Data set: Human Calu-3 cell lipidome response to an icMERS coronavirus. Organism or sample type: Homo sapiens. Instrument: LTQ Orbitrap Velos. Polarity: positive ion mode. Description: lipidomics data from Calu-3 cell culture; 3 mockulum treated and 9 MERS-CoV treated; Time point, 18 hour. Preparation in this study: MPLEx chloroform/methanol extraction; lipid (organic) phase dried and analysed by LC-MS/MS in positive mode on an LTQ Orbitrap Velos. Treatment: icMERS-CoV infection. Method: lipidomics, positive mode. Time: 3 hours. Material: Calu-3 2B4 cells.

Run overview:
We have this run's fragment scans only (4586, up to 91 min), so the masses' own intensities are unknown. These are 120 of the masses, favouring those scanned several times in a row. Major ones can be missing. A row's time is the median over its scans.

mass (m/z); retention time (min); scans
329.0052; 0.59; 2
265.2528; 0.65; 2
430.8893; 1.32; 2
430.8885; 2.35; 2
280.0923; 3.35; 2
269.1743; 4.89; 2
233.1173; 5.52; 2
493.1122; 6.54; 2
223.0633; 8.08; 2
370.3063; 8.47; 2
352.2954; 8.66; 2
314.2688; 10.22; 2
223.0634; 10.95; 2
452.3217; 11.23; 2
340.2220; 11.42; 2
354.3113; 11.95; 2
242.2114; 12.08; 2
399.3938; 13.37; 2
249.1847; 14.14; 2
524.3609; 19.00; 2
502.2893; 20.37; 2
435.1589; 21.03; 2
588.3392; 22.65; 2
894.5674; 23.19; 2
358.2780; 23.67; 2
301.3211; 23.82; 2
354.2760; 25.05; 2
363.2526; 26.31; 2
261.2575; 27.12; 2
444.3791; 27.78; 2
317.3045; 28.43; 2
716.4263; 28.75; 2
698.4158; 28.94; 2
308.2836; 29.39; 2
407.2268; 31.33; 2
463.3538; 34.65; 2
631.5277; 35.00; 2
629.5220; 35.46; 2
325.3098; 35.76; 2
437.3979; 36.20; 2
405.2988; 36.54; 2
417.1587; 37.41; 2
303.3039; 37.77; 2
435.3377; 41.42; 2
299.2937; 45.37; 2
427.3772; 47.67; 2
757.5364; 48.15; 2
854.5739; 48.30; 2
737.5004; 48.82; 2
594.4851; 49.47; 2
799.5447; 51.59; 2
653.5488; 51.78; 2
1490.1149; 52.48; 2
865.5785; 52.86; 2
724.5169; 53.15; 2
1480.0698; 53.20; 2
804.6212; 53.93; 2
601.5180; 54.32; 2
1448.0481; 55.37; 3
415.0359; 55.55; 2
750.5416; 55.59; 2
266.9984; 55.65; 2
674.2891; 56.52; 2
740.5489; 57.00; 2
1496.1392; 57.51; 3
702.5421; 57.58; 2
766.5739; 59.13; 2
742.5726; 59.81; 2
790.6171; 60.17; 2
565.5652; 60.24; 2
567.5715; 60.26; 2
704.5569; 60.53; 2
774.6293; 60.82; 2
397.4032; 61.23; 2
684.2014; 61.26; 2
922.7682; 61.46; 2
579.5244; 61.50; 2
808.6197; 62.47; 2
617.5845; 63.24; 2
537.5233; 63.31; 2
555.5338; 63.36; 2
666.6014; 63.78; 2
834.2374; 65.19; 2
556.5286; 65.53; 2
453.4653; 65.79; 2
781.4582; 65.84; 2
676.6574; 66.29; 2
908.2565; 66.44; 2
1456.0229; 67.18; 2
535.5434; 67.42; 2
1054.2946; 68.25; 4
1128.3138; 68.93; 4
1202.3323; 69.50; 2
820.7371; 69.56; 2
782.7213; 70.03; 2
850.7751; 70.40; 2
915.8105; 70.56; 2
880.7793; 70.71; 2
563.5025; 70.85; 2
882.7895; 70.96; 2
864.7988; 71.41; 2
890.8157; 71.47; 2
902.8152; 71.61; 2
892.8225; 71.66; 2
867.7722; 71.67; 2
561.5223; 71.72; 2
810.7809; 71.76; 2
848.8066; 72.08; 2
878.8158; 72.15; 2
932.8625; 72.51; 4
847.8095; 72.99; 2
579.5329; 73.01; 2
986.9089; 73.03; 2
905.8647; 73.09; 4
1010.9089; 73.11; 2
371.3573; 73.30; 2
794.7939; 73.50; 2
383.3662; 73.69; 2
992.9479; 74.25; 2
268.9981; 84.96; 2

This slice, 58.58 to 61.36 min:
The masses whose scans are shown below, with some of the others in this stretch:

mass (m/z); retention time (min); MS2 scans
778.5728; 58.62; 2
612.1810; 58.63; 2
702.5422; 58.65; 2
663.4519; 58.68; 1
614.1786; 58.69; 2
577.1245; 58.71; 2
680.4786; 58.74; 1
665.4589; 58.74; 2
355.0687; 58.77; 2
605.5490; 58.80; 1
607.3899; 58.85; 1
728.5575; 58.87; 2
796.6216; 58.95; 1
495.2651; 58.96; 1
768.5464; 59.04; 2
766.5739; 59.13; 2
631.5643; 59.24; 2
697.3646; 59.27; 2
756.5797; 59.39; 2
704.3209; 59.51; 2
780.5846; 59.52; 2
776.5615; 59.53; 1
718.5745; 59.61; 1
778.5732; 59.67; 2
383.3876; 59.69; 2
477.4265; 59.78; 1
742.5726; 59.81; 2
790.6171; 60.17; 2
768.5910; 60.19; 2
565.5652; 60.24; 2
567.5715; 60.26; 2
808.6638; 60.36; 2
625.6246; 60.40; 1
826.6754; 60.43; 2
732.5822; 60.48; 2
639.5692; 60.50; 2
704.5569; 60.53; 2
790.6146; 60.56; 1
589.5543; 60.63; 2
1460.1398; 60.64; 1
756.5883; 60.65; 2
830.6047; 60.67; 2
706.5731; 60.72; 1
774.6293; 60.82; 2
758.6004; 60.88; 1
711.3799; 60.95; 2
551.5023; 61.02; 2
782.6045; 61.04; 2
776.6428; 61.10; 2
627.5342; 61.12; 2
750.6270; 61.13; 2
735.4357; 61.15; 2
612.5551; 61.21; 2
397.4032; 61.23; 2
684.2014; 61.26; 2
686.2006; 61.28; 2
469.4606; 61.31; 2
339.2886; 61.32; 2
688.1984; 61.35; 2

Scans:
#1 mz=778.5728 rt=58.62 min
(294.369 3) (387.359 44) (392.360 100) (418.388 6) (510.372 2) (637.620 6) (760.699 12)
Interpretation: Best ion formula, uncertain: C45H81NO7P+. This scan alone may not settle the call.

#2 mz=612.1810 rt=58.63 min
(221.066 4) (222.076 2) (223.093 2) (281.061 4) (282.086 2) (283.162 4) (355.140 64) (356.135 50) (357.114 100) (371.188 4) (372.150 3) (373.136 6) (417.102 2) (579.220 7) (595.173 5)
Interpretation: Reads as siloxane background ion. This scan alone may not settle the call.

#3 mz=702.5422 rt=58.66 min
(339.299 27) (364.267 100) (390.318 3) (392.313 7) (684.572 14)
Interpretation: Best ion formula, uncertain: C39H77NO7P+. This scan alone may not settle the call.

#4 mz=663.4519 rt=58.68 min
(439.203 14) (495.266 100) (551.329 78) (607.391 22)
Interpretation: [M+H]+ of C42H63O4P; probably Tris(2,4-di-tert-butylphenyl)phosphate, CC(C)(C)c1ccc(OP(=O)(Oc2ccc(C(C)(C)C)cc2C(C)(C)C)Oc2ccc(C(C)(C)C)cc2C(C)(C)C)c(C(C)(C)C)c1 or a near isomer. Likely class: Organic phosphoric acids and derivatives.
Assigned peaks:
439.203 C26H32O4P+
495.266 C30H40O4P+
551.329 C34H48O4P+
607.391 C38H56O4P+ (loss of C4H8)
Ranked candidates for C42H63O4P [M+H]+:
Tris(2,4-di-tert-butylphenyl)phosphate, CC(C)(C)c1ccc(OP(=O)(Oc2ccc(C(C)(C)C)cc2C(C)(C)C)Oc2ccc(C(C)(C)C)cc2C(C)(C)C)c(C(C)(C)C)c1: 0.40
tris(3,5-ditert-butylphenyl) phosphate, CC(C)(C)c1cc(OP(=O)(Oc2cc(C(C)(C)C)cc(C(C)(C)C)c2)Oc2cc(C(C)(C)C)cc(C(C)(C)C)c2)cc(C(C)(C)C)c1: 0.04
not listed: 0.56

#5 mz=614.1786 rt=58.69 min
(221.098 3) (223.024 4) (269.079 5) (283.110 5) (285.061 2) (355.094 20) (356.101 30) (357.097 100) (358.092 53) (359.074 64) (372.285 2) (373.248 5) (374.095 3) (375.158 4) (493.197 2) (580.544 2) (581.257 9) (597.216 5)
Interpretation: Formula candidates: C29H32N3O10S+ 0.08.

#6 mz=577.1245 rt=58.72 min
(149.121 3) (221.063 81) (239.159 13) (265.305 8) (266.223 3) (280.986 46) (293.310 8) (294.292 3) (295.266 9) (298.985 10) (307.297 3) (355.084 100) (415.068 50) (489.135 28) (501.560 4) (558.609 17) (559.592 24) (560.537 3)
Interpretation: Reads as siloxane background ion. This scan alone may not settle the call.

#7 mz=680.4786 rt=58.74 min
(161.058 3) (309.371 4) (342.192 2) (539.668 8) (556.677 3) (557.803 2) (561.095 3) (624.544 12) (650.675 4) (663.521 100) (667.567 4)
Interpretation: Best ion formula, uncertain: C42H67NO4P+. Another ion of the same compound would help confirm this. Some main peaks are unassigned, so the spectrum may be mixed.

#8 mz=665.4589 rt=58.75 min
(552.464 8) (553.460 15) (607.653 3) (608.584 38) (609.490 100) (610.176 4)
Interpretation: Best ion formula, uncertain: C42H64O4P+. The selected precursor is its M+2 isotope peak.

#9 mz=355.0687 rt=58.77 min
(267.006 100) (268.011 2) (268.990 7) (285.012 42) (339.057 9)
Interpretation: Reads as siloxane background ion. This scan alone may not settle the call.

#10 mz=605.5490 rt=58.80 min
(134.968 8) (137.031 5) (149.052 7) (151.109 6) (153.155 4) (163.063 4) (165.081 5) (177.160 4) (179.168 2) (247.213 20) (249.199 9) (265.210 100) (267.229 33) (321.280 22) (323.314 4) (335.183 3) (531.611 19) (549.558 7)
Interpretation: Composition C39H73O4+; not identified further. This scan alone may not settle the call.

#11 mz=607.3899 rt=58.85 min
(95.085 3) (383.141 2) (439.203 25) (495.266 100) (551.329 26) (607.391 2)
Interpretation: Likely formula C38H55O4P ([M+H]+, ion C38H56O4P+). Likely class: Organic phosphoric acids and derivatives.
Assigned peaks:
439.203 C26H32O4P+
495.266 C30H40O4P+
551.329 C34H48O4P+ (loss of C4H8)
607.391 precursor
Ranked candidates for C38H55O4P [M+H]+:
CC(C)(C)c1ccc(OP(=O)(Oc2ccc(C(C)(C)C)cc2C(C)(C)C)Oc2ccc(C(C)(C)C)cc2C(C)(C)C)cc1 (in silico): 0.16
(2-tert-butylphenyl) bis(2,4-ditert-butylphenyl) phosphate, CC(C)(C)c1ccc(OP(=O)(Oc2ccccc2C(C)(C)C)Oc2ccc(C(C)(C)C)cc2C(C)(C)C)c(C(C)(C)C)c1: 0.04
not listed: 0.80

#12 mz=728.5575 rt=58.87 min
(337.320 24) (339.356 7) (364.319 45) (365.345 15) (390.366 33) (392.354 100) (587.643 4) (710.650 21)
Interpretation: Best ion formula, uncertain: C41H79NO7P+. This scan alone may not settle the call.

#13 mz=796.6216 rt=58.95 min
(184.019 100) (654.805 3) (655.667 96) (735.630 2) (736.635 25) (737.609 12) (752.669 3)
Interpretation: Best ion formula, uncertain: C46H87NO7P+.

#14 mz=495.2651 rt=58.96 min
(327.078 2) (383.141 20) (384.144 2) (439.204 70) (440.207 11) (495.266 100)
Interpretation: Tentatively tris(4-tert-butylphenyl) phosphate, CC(C)(C)c1ccc(OP(=O)(Oc2ccc(C(C)(C)C)cc2)Oc2ccc(C(C)(C)C)cc2)cc1 (C30H39O4P, [M+H]+). Likely class: Organic phosphoric acids and derivatives.
Assigned peaks:
383.141 C22H24O4P+
439.204 C26H32O4P+ (loss of C4H8)
495.266 precursor
Ranked candidates for C30H39O4P [M+H]+:
tris(4-tert-butylphenyl) phosphate, CC(C)(C)c1ccc(OP(=O)(Oc2ccc(C(C)(C)C)cc2)Oc2ccc(C(C)(C)C)cc2)cc1: 0.54
Tris(tert-butylphenyl) phosphate, CC(C)(C)c1ccccc1OP(=O)(Oc1ccccc1C(C)(C)C)Oc1ccccc1C(C)(C)C: 0.09
tris[4-(2-methylpropyl)phenyl] phosphate, CC(C)Cc1ccc(OP(=O)(Oc2ccc(CC(C)C)cc2)Oc2ccc(CC(C)C)cc2)cc1: 0.06
not listed: 0.31

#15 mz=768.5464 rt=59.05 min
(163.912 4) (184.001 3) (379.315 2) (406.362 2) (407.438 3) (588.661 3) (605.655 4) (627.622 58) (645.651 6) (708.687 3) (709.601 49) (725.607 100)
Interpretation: Composition C41H80NNaO8P+; not identified further. This scan alone may not settle the call. Some main peaks are unassigned, so the spectrum may be mixed.

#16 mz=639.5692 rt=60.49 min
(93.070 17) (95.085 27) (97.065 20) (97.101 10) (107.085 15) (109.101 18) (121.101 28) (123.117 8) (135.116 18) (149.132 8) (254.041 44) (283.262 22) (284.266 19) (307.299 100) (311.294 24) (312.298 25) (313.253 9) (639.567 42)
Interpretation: Best ion formula, uncertain: C43H75O3+.
Assigned peaks:
93.070 C7H9+
95.085 C7H11+
97.065 C6H9O+
97.101 C7H13+
107.085 C8H11+
109.101 C8H13+
121.101 C9H13+
123.117 C9H15+
135.116 C10H15+
149.132 C11H17+
283.262 C18H35O2+
307.299 C21H39O+
311.294 C20H39O2+
313.253 C22H33O+
639.567 precursor

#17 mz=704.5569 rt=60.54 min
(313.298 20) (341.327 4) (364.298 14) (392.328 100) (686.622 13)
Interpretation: Best ion formula, uncertain: C39H79NO7P+. This scan alone may not settle the call.
Assigned peaks:
392.328 C21H47NO3P+

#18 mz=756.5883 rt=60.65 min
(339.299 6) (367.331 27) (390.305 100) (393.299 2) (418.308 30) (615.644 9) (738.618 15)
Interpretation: Tentatively the lipid PE O-38:3 (C43H82NO7P, [M+H]+). This scan alone may not settle the call.
Assigned peaks:
418.308 C22H45NO4P+

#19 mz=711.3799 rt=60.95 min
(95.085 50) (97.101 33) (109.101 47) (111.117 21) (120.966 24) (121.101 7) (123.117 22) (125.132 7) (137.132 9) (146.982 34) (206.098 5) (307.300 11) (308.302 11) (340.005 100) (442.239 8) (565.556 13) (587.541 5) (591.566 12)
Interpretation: Fragments with one fitting formula: 137.132 C10H17+, 125.132 C9H17+, 123.117 C9H15+, 121.101 C9H13+, 111.117 C8H15+, 109.101 C8H13+, 97.101 C7H13+, 95.085 C7H11+.

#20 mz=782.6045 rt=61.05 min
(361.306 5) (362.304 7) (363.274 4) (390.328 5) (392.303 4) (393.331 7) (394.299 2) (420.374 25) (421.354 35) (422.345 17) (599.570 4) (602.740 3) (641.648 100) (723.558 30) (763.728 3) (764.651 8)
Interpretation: Best ion formula, uncertain: C45H85NO7P+. Likely class: Glycerophospholipids. This scan alone may not settle the call.
Assigned peaks:
362.304 C23H40NO2+
641.648 C44H83NO+•
723.558 C42H78NO6P+•

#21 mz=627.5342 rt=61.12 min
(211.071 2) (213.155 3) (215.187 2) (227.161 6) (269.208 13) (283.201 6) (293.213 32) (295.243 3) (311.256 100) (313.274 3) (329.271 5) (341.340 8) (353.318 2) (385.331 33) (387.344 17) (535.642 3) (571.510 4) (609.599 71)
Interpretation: Best ion formula, uncertain: C41H71O4+.

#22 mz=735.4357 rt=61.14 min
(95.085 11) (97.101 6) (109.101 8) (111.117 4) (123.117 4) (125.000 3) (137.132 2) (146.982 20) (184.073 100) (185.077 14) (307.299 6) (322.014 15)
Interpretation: Fragments with one fitting formula: 109.101 C8H13+, 97.101 C7H13+, 95.085 C7H11+.

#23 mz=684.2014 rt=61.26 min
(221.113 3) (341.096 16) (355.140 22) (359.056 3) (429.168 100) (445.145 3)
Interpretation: Reads as siloxane background ion. This scan alone may not settle the call.

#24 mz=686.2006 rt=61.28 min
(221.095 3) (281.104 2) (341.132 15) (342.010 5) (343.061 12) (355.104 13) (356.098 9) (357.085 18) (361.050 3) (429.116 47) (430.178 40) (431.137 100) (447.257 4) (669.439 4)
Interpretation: Reads as siloxane background ion. This scan alone may not settle the call.

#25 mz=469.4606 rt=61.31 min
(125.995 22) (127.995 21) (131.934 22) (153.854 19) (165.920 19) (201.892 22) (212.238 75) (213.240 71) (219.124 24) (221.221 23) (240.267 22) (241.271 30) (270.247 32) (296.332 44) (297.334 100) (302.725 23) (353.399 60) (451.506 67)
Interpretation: Best ion formula, uncertain: C30H61O3+. This scan alone may not settle the call.

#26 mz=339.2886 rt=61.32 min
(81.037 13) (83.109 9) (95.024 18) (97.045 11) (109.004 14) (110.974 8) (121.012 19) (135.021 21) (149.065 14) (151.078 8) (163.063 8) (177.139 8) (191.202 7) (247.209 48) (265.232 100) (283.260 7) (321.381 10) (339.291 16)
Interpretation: Best ion formula, uncertain: C21H39O3+. This scan alone may not settle the call. Some main peaks are unassigned, so the spectrum may be mixed.

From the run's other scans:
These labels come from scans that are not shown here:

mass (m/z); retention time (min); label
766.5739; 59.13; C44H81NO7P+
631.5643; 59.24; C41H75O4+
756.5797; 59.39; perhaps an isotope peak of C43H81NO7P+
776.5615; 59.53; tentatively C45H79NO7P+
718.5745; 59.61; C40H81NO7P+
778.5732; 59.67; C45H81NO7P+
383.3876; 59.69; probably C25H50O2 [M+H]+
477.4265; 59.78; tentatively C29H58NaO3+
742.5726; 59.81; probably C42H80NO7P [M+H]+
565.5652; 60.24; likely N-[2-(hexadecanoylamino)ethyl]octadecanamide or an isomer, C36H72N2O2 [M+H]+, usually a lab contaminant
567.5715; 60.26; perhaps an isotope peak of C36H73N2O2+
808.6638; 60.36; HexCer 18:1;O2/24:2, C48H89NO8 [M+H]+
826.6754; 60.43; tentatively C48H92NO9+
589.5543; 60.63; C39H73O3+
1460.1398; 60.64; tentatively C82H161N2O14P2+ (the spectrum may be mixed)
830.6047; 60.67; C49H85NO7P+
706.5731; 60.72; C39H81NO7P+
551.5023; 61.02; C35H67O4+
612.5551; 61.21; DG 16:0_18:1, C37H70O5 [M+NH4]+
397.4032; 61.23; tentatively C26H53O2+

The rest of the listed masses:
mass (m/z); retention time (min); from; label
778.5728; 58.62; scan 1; tentatively C45H81NO7P+
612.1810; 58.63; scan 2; probably a siloxane background ion
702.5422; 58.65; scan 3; tentatively C39H77NO7P+
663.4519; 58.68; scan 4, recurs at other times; likely Tris(2,4-di-tert-butylphenyl)phosphate or an isomer, C42H63O4P [M+H]+, usually a lab contaminant (perhaps background, or a peak's tail)
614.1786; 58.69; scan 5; unknown
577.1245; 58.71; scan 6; probably a siloxane background ion
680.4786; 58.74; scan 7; tentatively C42H67NO4P+ (the spectrum may be mixed)
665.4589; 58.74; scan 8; perhaps an isotope peak of C42H64O4P+
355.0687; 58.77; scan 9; probably a siloxane background ion
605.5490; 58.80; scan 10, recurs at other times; probably C39H73O4+ (perhaps background, or a peak's tail)
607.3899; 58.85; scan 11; probably C38H55O4P [M+H]+
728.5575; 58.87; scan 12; tentatively C41H79NO7P+
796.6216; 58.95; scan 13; tentatively C46H87NO7P+
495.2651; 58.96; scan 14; tentatively tris(4-tert-butylphenyl) phosphate, C30H39O4P [M+H]+, usually a lab contaminant
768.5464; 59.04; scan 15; probably C41H80NNaO8P+ (the spectrum may be mixed)
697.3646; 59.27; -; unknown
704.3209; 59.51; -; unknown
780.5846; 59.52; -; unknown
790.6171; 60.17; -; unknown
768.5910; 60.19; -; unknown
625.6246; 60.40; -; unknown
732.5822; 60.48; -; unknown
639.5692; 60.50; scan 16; tentatively C43H75O3+
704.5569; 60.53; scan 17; tentatively C39H79NO7P+
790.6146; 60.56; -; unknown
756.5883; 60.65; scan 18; tentatively PE O-38:3, C43H82NO7P [M+H]+
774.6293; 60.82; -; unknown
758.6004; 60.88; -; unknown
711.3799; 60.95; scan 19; unknown
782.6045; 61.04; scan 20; tentatively C45H85NO7P+
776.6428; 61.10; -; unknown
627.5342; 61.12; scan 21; tentatively C41H71O4+
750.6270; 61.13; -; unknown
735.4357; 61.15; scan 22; unknown
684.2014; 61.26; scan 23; probably a siloxane background ion
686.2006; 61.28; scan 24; probably a siloxane background ion
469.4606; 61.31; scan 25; tentatively C30H61O3+
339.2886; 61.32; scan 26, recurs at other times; tentatively C21H39O3+ (the spectrum may be mixed) (perhaps background, or a peak's tail)
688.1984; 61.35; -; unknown